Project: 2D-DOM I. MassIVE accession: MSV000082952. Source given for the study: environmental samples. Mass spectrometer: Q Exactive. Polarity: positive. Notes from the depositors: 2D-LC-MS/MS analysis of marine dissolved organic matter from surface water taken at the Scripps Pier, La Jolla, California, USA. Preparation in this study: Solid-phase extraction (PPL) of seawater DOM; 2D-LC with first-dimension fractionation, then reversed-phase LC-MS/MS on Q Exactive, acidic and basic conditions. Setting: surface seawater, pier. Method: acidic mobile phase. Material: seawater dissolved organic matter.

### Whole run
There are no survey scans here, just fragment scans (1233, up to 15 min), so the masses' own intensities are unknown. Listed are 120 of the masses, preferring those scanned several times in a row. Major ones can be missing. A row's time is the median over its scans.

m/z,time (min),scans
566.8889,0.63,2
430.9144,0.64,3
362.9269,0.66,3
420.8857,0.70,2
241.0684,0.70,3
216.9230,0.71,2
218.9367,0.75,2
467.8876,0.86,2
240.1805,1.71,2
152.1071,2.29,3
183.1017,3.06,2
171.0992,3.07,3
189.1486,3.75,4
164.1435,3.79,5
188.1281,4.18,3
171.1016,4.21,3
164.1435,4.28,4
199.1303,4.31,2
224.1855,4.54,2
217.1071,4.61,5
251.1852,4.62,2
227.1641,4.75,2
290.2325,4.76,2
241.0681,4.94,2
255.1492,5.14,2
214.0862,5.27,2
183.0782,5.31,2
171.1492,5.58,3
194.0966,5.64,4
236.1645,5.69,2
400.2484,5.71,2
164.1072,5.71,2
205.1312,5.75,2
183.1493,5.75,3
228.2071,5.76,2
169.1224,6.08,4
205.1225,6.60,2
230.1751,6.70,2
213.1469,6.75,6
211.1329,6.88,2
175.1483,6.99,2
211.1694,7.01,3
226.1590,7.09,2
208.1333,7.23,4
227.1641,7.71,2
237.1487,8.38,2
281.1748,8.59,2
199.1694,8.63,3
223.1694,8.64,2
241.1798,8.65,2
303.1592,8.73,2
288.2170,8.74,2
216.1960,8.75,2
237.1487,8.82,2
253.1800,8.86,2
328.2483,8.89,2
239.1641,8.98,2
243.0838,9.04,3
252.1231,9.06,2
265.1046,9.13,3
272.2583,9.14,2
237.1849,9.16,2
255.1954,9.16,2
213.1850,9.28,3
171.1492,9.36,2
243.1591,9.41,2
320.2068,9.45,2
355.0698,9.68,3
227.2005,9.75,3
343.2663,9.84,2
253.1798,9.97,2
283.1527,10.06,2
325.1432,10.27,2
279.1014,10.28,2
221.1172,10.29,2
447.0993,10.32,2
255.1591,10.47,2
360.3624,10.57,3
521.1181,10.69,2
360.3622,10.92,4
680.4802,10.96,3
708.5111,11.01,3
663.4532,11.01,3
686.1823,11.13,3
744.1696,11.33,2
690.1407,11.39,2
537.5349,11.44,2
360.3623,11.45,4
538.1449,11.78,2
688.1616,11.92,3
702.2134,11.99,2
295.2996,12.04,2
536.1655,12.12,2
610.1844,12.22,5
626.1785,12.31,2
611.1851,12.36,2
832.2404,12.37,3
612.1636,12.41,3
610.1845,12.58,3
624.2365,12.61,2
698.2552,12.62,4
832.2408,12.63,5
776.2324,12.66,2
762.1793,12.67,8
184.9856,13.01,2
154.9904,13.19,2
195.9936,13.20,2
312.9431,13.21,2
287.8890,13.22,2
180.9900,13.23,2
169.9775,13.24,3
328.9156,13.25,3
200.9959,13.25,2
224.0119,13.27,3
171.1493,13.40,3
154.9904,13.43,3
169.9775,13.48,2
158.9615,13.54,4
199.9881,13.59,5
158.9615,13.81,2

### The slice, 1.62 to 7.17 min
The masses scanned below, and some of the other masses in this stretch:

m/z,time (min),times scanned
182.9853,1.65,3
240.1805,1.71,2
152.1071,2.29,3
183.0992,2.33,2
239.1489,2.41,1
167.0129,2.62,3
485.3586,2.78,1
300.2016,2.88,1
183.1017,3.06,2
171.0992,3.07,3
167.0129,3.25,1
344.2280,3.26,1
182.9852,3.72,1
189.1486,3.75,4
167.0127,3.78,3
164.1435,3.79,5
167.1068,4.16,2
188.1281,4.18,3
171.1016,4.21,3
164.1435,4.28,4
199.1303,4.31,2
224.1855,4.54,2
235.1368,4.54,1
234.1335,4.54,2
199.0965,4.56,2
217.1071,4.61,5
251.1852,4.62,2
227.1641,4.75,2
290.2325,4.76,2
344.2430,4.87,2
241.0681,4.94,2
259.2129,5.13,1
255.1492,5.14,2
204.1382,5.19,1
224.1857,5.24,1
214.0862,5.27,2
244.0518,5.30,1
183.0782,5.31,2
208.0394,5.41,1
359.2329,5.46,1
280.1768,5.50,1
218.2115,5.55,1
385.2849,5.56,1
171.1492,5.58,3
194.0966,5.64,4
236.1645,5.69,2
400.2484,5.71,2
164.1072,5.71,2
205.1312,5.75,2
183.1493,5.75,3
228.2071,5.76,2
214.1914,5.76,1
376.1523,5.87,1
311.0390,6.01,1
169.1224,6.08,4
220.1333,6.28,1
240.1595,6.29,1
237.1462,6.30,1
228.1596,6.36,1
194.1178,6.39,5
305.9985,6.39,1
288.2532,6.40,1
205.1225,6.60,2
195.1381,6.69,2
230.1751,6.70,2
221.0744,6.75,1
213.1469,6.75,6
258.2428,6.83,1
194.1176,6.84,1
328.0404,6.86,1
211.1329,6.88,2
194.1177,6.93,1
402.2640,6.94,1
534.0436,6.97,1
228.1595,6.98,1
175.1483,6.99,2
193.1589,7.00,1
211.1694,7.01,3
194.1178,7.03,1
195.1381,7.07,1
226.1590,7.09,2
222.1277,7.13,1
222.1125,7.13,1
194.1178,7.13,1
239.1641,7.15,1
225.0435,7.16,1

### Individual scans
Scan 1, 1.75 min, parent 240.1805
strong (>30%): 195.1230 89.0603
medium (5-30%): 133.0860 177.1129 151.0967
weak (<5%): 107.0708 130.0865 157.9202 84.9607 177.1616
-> Likely 3,6,9,12-Tetraoxatetradecan-1-ol, CCOCCOCCOCCOCCO (C10H22O5, [M+NH4]+). (p = 0.73). Class: Organooxygen compounds.
Peak formulas, by exact mass: 195.1230 C8H19O5+ (loss of C2H7N); 177.1129 C8H17O4+; 151.0967 C6H15O4+ (piece *OCCOCCOCCO); 107.0708 C4H11O3+ (piece *OCCOCCO); 89.0603 C4H9O2+
Structure candidates for C10H22O5 [M+NH4]+, most likely first: 3,6,9,12-Tetraoxatetradecan-1-ol, CCOCCOCCOCCOCCO: 73%; other: 27%

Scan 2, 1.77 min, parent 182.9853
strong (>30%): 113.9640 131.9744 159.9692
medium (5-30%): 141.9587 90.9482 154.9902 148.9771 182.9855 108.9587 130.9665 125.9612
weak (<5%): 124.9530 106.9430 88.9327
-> Reads as iron adduct ion (FeC5H7N2O2+). (p = 0.91)

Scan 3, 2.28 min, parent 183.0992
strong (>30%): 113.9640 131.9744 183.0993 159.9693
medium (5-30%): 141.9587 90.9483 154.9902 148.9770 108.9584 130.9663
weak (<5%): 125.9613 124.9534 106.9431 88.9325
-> Reads as inorganic or metal-containing ion. (p = 0.80)

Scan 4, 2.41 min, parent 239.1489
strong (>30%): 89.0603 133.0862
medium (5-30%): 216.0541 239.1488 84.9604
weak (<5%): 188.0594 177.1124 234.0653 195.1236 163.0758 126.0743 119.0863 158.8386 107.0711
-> Likely pentaethylene glycol, OCCOCCOCCOCCOCCO (C10H22O6, [M+H]+). (p = 0.83).
Peak formulas, by exact mass: 239.1488 precursor; 133.0862 C6H13O3+ (piece *CCOCCOCCO); 89.0603 C4H9O2+ (piece *CCOCCO)
Structure candidates for C10H22O6 [M+H]+, most likely first: pentaethylene glycol, OCCOCCOCCOCCOCCO: 83%; other: 17%

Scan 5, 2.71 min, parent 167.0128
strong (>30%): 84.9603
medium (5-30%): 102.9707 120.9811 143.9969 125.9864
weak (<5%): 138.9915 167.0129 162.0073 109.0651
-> Reads as inorganic or metal-containing ion. (p = 0.80)

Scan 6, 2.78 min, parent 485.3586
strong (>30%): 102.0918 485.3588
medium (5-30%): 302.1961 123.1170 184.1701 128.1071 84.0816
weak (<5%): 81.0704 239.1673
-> Likely CC1(C)CC(OC(=O)CCC(=O)OC2CC(C)(C)N(CCO)C(C)(C)C2)CC(C)(C)N1CCO (C26H48N2O6, [M+H]+). (p = 0.72).
Peak formulas, by exact mass: 485.3588 precursor; 302.1961 C15H28NO5+ (piece *OC(=O)CCC(=O)OC1CC(C)(C)N(CCO)C(C)(C)C1); 184.1701 C11H22NO+ (piece *C1CC(C)(C)N(CCO)C(C)(C)C1); 128.1071 C7H14NO+; 123.1170 C9H15+; 102.0918 C5H12NO+; 84.0816 C5H10N+ tetrahydropyridinium (piperidine type)
Structure candidates for C26H48N2O6 [M+H]+, most likely first: CC1(C)CC(OC(=O)CCC(=O)OC2CC(C)(C)N(CCO)C(C)(C)C2)CC(C)(C)N1CCO: 72%; CCON1C(C)(C)CC(OC(=O)CCC(=O)OC2CC(C)(C)N(OCC)C(C)(C)C2)CC1(C)C: 4%; other: 24%

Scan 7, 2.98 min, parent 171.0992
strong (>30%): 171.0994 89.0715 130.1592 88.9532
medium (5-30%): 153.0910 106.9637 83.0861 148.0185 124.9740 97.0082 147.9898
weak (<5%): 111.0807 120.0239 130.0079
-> Ion formula probably C7H16NaO3+. Another ion of the same compound would help confirm this.

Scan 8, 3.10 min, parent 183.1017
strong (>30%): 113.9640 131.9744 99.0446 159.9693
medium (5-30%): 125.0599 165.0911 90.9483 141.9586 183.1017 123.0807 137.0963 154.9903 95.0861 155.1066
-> Ion formula probably C10H15O3+. Some main peaks are unassigned, so the spectrum may be mixed.

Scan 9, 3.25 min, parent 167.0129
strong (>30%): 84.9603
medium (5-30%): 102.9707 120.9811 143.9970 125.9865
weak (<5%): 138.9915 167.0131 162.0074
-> Reads as inorganic or metal-containing ion. (p = 0.80)

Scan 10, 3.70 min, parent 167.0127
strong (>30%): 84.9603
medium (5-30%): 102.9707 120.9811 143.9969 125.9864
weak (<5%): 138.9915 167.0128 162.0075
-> Reads as inorganic or metal-containing ion. (p = 0.80)

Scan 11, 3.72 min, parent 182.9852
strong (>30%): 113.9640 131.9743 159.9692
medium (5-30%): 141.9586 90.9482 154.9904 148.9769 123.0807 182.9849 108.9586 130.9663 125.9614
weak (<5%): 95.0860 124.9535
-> Reads as inorganic or metal-containing ion. This scan alone may not settle the call. (p = 0.78)

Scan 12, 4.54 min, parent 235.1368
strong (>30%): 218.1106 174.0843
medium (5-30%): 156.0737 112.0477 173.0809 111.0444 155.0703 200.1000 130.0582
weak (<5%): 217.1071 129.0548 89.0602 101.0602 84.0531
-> The ion is C10H20NO5+. The selected precursor is its M+1 isotope peak.

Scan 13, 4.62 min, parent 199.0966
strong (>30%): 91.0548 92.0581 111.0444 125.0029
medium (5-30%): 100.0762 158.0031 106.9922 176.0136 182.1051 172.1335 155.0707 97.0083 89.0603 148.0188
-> The ion is C10H15O4+.

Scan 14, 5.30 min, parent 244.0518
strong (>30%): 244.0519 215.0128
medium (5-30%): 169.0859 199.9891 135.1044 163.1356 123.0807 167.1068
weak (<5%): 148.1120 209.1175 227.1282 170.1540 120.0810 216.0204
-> No confident formula. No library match.

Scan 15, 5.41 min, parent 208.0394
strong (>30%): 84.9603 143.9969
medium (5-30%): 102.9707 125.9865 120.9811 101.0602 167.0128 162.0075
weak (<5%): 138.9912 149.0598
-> Reads as calcium adduct ion (CaC7H10N3O2+). (p = 0.80)

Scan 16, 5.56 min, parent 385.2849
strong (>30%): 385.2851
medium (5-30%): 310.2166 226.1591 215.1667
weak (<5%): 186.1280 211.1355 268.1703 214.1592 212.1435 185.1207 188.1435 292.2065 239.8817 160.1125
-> C24H37N2O2+; most likely C24H36N2O2 as [M+H]+. No structure assigned. (p = 0.82).
Peak formulas, by exact mass: 385.2851 precursor; 310.2166 C21H28NO+ (loss of C3H9NO); 292.2065 C21H26N+; 268.1703 C18H22NO+; 226.1591 C16H20N+; 215.1667 C15H21N+•; 214.1592 C15H20N+; 212.1435 C15H18N+; 211.1355 C15H17N+•; 188.1435 C13H18N+; 186.1280 C13H16N+; 160.1125 C11H14N+

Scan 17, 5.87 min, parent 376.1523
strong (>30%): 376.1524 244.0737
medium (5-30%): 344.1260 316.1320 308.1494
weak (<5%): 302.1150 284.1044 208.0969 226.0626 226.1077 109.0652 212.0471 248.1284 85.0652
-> Losses from the precursor: CH4O to 344.1260, C2H4O2 to 316.1320. Ranked ion formulas (unconfirmed): C16H27NO7P+, score 0.12. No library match.

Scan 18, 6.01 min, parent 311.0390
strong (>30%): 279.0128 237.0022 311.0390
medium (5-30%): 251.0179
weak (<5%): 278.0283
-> C13H16BrN2O2+; most likely C13H15BrN2O2 as [M+H]+. No structure assigned. (p = 0.79).
Peak formulas, by exact mass: 311.0390 precursor; 279.0128 C12H12BrN2O+ (loss of CH4O); 251.0179 C11H12BrN2+ (loss of C2H4O2); 237.0022 C10H10BrN2+ (loss of C3H6O2)
Structure candidates for C13H15BrN2O2 [M+H]+, most likely first: methyl 4-(6-bromo-1-methylbenzimidazol-2-yl)butanoate, COC(=O)CCCc1nc2ccc(Br)cc2n1C: 28%; methyl 4-(5-bromo-1-methylbenzimidazol-2-yl)butanoate, COC(=O)CCCc1nc2cc(Br)ccc2n1C: 8%; other: 64%

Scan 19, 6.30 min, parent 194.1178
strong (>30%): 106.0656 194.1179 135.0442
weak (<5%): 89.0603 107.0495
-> C11H16NO2+; most likely C11H15NO2 as [M+H]+. No structure assigned. (p = 1.00).
Peak formulas, by exact mass: 194.1179 precursor; 135.0442 C8H7O2+ (loss of C3H9N); 106.0656 C7H8N+ (loss of C4H8O2)
Structure candidates for C11H15NO2 [M+H]+, most likely first: ethyl 3-(4-aminophenyl)propanoate, CCOC(=O)CCc1ccc(N)cc1: 6%; ethyl 3-anilinopropanoate, CCOC(=O)CCNc1ccccc1: 4%; other: 90%

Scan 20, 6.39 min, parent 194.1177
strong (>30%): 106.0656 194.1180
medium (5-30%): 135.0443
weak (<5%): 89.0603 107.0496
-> C11H16NO2+; most likely C11H15NO2 as [M+H]+. No structure assigned. (p = 1.00).
Peak formulas, by exact mass: 194.1180 precursor; 135.0443 C8H7O2+ (loss of C3H9N); 106.0656 C7H8N+ (loss of C4H8O2)
Structure candidates for C11H15NO2 [M+H]+, most likely first: ethyl 3-anilinopropanoate, CCOC(=O)CCNc1ccccc1: 10%; ethyl 3-(4-aminophenyl)propanoate, CCOC(=O)CCc1ccc(N)cc1: 3%; other: 87%

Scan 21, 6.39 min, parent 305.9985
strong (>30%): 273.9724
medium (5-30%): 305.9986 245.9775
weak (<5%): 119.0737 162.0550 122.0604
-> Reads as inorganic or metal-containing ion. (p = 0.65)

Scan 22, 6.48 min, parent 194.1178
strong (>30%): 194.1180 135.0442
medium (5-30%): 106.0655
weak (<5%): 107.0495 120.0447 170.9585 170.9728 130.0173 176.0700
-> The ion is C11H16NO2+. (p = 0.99).
Peak formulas, by exact mass: 194.1180 precursor; 135.0442 C8H7O2+ (loss of C3H9N); 107.0495 C7H7O+ (loss of C4H9NO); 106.0655 C7H8N+ (loss of C4H8O2)
Structure candidates for C11H16NO2 [M]+, most likely first: (4-carboxyphenyl)methyl-trimethylazanium, C[N+](C)(C)Cc1ccc(C(=O)O)cc1: 15%; C[N+](C)(C)CC(=O)c1ccc(O)cc1 (in silico): 7%; other: 78%

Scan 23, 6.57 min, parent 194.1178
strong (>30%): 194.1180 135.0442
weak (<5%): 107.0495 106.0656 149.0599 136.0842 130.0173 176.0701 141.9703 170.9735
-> The ion is C11H16NO2+. (p = 0.99).
Peak formulas, by exact mass: 194.1180 precursor; 135.0442 C8H7O2+ (loss of C3H9N); 107.0495 C7H7O+ (loss of C4H9NO); 106.0656 C7H8N+ (loss of C4H8O2)

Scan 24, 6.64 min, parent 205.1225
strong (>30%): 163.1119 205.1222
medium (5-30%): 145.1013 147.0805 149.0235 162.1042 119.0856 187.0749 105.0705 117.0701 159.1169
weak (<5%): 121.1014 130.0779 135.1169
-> The ion is C13H17O2+. (p = 0.99).
Peak formulas, by exact mass: 205.1222 precursor; 163.1119 C11H15O+ (loss of C2H2O); 162.1042 C11H14O+•; 159.1169 C12H15+ (loss of CH2O2); 147.0805 C10H11O+ (loss of C3H6O); 145.1013 C11H13+ (loss of C2H4O2); 121.1014 C9H13+ (loss of C4H4O2); 119.0856 C9H11+ (loss of C4H6O2); 117.0701 C9H9+ (loss of C4H8O2); 105.0705 C8H9+

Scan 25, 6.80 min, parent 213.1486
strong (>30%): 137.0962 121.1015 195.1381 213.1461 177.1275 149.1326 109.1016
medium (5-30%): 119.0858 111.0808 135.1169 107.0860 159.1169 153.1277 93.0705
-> C12H21O3+; most likely C12H20O3 as [M+H]+. No structure assigned. (p = 0.94).
Peak formulas, by exact mass: 195.1381 C12H19O2+ (loss of H2O); 177.1275 C12H17O+ (loss of 2 H2O); 159.1169 C12H15+ (loss of 3 H2O); 153.1277 C10H17O+ (loss of C2H4O2); 149.1326 C11H17+ (loss of CH2O2 + H2O); 137.0962 C9H13O+ (loss of C3H8O2); 135.1169 C10H15+ (loss of C2H6O3); 121.1015 C9H13+ (loss of C3H8O3); 119.0858 C9H11+; 111.0808 C7H11O+; 109.1016 C8H13+; 107.0860 C8H11+; 93.0705 C7H9+

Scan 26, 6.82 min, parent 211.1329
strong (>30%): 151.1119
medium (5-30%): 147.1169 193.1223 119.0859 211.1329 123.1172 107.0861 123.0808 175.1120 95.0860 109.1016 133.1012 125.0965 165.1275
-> C12H19O3+; most likely C12H18O3 as [M+H]+. No structure assigned. (p = 0.86).
Peak formulas, by exact mass: 211.1329 precursor; 193.1223 C12H17O2+ (loss of H2O); 175.1120 C12H15O+ (loss of 2 H2O); 165.1275 C11H17O+ (loss of CH2O2); 151.1119 C10H15O+ (loss of C2H4O2); 147.1169 C11H15+ (loss of CH2O2 + H2O); 133.1012 C10H13+ (loss of C2H6O3); 125.0965 C8H13O+ (loss of C4H6O2); 123.1172 C9H15+ (loss of C3H4O3); 123.0808 C8H11O+ (loss of C4H8O2); 119.0859 C9H11+ (loss of C3H8O3); 109.1016 C8H13+; 107.0861 C8H11+; 95.0860 C7H11+

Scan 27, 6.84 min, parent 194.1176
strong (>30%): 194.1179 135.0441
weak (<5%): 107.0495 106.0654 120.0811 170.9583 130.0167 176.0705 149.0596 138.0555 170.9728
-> The ion is C11H16NO2+. (p = 0.99).
Peak formulas, by exact mass: 194.1179 precursor; 135.0441 C8H7O2+ (loss of C3H9N); 107.0495 C7H7O+ (loss of C4H9NO)

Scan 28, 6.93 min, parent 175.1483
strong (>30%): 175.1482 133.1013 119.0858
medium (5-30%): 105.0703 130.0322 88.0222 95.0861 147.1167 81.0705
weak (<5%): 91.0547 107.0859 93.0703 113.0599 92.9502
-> The ion is C13H19+. (p = 1.00).
Peak formulas, by exact mass: 175.1482 precursor; 147.1167 C11H15+ (loss of C2H4); 133.1013 C10H13+ (loss of C3H6); 119.0858 C9H11+ (loss of C4H8); 107.0859 C8H11+ (loss of C5H8); 105.0703 C8H9+ (loss of C5H10); 95.0861 C7H11+ (loss of C6H8); 93.0703 C7H9+ (loss of C6H10); 91.0547 C7H7+ (loss of C6H12); 81.0705 C6H9+ (loss of C7H10)

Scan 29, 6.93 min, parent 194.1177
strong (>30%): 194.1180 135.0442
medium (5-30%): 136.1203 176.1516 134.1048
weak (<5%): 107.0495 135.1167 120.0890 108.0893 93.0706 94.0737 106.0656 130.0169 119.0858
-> The ion is C11H16NO2+. (p = 0.99).
Peak formulas, by exact mass: 194.1180 precursor; 135.1167 C10H15+ (loss of CHNO2); 135.0442 C8H7O2+ (loss of C3H9N); 107.0495 C7H7O+ (loss of C4H9NO)

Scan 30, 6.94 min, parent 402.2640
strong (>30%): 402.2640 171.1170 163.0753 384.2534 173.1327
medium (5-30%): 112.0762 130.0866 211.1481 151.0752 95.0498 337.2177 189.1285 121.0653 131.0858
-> The ion is C24H36NO4+. (p = 0.99).
Peak formulas, by exact mass: 402.2640 precursor; 384.2534 C24H34NO3+ (loss of H2O); 337.2177 C23H29O2+; 211.1481 C16H19+; 189.1285 C13H17O+; 173.1327 C13H17+; 171.1170 C13H15+; 163.0753 C10H11O2+; 151.0752 C9H11O2+; 131.0858 C10H11+; 130.0866 C6H12NO2+; 121.0653 C8H9O+; 112.0762 C6H10NO+; 95.0498 C6H7O+
Structure candidates for C24H35NO4 [M+H]+, most likely first: Aspochalasin D, CC1=CC2C=C(C)C(C)C3C(CC(C)C)N=C(O)C23C(=O)C=CC(O)C(O)CC1: 22%; CCC=CC(=O)NC1CC(C)C(CC=C(C)C=CC2CC(C)=CC(=O)O2)OC1C: 4%; other: 74%

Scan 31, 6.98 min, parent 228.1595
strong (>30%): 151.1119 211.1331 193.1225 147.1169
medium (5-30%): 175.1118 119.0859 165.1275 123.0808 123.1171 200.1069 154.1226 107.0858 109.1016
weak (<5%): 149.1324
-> The ion is C12H22NO3+. (p = 1.00).
Peak formulas, by exact mass: 211.1331 C12H19O3+ (loss of NH3); 193.1225 C12H17O2+ (loss of H2O + NH3); 175.1118 C12H15O+ (loss of 2 H2O + NH3); 165.1275 C11H17O+ (loss of CH5NO2); 154.1226 C9H16NO+ (loss of C3H6O2); 151.1119 C10H15O+ (loss of C2H7NO2); 149.1324 C11H17+ (loss of CH5NO3); 147.1169 C11H15+; 123.1171 C9H15+; 123.0808 C8H11O+; 119.0859 C9H11+; 109.1016 C8H13+; 107.0858 C8H11+

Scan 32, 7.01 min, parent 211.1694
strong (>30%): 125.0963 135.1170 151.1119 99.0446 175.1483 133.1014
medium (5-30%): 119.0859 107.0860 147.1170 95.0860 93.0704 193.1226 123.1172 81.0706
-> C13H23O2+; most likely C13H22O2 as [M+H]+. No structure assigned. (p = 0.96).
Peak formulas, by exact mass: 175.1483 C13H19+ (loss of 2 H2O); 151.1119 C10H15O+ (loss of C3H8O); 147.1170 C11H15+; 135.1170 C10H15+ (loss of C3H8O2); 133.1014 C10H13+; 125.0963 C8H13O+ (loss of C5H10O); 123.1172 C9H15+ (loss of C4H8O2); 107.0860 C8H11+; 99.0446 C5H7O2+; 95.0860 C7H11+; 93.0704 C7H9+; 81.0706 C6H9+

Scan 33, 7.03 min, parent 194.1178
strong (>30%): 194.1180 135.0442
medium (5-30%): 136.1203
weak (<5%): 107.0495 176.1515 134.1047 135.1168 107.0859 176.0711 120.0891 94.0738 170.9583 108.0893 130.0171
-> The ion is C11H16NO2+. (p = 1.00).
Peak formulas, by exact mass: 194.1180 precursor; 135.1168 C10H15+ (loss of CHNO2); 135.0442 C8H7O2+ (loss of C3H9N); 107.0495 C7H7O+ (loss of C4H9NO)

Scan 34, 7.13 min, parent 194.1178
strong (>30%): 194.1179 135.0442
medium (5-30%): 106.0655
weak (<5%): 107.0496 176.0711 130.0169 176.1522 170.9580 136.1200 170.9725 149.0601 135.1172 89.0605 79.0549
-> The ion is C11H16NO2+. (p = 0.99).
Peak formulas, by exact mass: 194.1179 precursor; 135.0442 C8H7O2+ (loss of C3H9N); 107.0496 C7H7O+ (loss of C4H9NO); 106.0655 C7H8N+ (loss of C4H8O2)
Structure candidates for C11H16NO2 [M]+, most likely first: (4-carboxyphenyl)methyl-trimethylazanium, C[N+](C)(C)Cc1ccc(C(=O)O)cc1: 15%; C[N+](C)(C)CC(=O)c1ccc(O)cc1 (in silico): 7%; other: 78%

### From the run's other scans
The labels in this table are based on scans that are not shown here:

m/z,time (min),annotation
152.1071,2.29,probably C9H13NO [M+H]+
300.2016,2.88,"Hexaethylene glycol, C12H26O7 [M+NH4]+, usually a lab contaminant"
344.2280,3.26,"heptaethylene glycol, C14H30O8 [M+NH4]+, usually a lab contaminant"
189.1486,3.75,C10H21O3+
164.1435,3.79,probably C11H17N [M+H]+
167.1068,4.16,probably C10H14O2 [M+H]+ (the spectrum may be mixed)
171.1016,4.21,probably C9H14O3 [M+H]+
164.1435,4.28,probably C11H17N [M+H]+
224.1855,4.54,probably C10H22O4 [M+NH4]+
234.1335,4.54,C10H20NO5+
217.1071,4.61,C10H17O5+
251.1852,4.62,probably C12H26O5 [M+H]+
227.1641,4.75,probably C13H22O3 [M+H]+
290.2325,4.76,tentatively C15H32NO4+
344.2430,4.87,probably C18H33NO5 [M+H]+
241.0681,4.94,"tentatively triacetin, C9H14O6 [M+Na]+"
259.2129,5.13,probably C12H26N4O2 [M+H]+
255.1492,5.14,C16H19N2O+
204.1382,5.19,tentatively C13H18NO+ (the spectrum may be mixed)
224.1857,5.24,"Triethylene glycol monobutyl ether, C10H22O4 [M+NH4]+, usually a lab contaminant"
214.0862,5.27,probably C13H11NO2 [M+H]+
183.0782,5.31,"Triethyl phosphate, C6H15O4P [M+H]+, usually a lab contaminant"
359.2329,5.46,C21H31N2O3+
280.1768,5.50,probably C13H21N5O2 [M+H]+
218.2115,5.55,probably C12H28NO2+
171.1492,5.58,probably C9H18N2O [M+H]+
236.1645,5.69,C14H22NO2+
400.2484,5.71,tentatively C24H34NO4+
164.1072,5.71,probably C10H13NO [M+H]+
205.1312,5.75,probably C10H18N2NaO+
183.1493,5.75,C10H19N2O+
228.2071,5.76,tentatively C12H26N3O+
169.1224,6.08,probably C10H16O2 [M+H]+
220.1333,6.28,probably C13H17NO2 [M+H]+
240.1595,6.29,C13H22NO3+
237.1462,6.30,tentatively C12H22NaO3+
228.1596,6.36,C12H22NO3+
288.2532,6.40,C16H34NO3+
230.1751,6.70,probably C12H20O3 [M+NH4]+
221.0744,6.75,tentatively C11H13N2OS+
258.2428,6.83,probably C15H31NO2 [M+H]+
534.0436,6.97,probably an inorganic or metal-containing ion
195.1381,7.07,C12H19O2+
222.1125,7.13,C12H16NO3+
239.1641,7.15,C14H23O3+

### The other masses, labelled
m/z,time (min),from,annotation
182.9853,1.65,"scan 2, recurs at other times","probably an iron adduct ion (perhaps background, or a peak's tail)"
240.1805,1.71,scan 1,"likely 3,6,9,12-Tetraoxatetradecan-1-ol, C10H22O5 [M+NH4]+, usually a lab contaminant"
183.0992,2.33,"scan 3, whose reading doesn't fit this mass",not assigned
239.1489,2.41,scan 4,"likely pentaethylene glycol, C10H22O6 [M+H]+, usually a lab contaminant"
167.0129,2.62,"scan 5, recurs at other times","probably an inorganic or metal-containing ion (perhaps background, or a peak's tail)"
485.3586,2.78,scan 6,"likely CC1(C)CC(OC(=O)CCC(=O)OC2CC(C)(C)N(CCO)C(C)(C)C2)CC(C)(C)N1CCO, C26H48N2O6 [M+H]+, usually a lab contaminant"
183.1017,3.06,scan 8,tentatively C10H15O3+ (the spectrum may be mixed)
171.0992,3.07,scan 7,tentatively C7H16NaO3+
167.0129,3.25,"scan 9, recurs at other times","probably an inorganic or metal-containing ion (perhaps background, or a peak's tail)"
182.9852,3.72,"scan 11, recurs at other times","probably an inorganic or metal-containing ion (perhaps background, or a peak's tail)"
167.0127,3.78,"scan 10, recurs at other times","probably an inorganic or metal-containing ion (perhaps background, or a peak's tail)"
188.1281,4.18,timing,probably [M+NH4]+ of the molecule that gives 171.1016 (C9H14O3)
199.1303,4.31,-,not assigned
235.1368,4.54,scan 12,perhaps an isotope peak of C10H20NO5+
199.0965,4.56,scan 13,probably C10H15O4+
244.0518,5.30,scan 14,not assigned
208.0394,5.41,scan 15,probably a calcium adduct ion
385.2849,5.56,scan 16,probably C24H36N2O2 [M+H]+
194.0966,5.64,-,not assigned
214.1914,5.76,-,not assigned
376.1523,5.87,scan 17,not assigned
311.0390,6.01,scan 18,probably C13H15BrN2O2 [M+H]+
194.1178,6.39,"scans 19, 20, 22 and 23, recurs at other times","probably C11H15NO2 [M+H]+ (perhaps background, or a peak's tail)"
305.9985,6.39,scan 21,probably an inorganic or metal-containing ion
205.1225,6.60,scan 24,C13H17O2+
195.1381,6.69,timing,probably [M+H-H2O]+ of the molecule that gives 230.1751 (C12H20O3)
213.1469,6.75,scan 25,probably C12H20O3 [M+H]+
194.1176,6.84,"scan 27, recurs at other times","C11H16NO2+ (perhaps background, or a peak's tail)"
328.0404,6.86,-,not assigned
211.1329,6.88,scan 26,probably C12H18O3 [M+H]+
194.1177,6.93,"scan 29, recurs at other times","C11H16NO2+ (perhaps background, or a peak's tail)"
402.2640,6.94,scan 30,C24H36NO4+
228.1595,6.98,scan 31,C12H22NO3+
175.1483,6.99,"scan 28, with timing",probably [M+H-2H2O]+ of the molecule that gives 211.1694 (C13H22O2)
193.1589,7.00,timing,probably [M+H-H2O]+ of the molecule that gives 211.1694 (C13H22O2)
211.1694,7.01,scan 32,probably C13H22O2 [M+H]+
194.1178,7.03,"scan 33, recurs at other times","C11H16NO2+ (perhaps background, or a peak's tail)"
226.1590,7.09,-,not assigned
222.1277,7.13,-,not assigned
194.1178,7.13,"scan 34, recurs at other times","C11H16NO2+ (perhaps background, or a peak's tail)"
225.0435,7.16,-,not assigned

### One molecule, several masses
- At 4.21 min, 2 masses probably come from one molecule, C9H14O3: 171.1016 [M+H]+ and 188.1281 [M+NH4]+.
- At 6.70 min, 2 masses probably come from one molecule, C12H20O3: 230.1751 [M+NH4]+ and 195.1381 [M+H-H2O]+.
- At 7.01 min, 3 masses probably come from one molecule, C13H22O2: 211.1694 [M+H]+, 193.1589 [M+H-H2O]+ and 175.1483 [M+H-2H2O]+.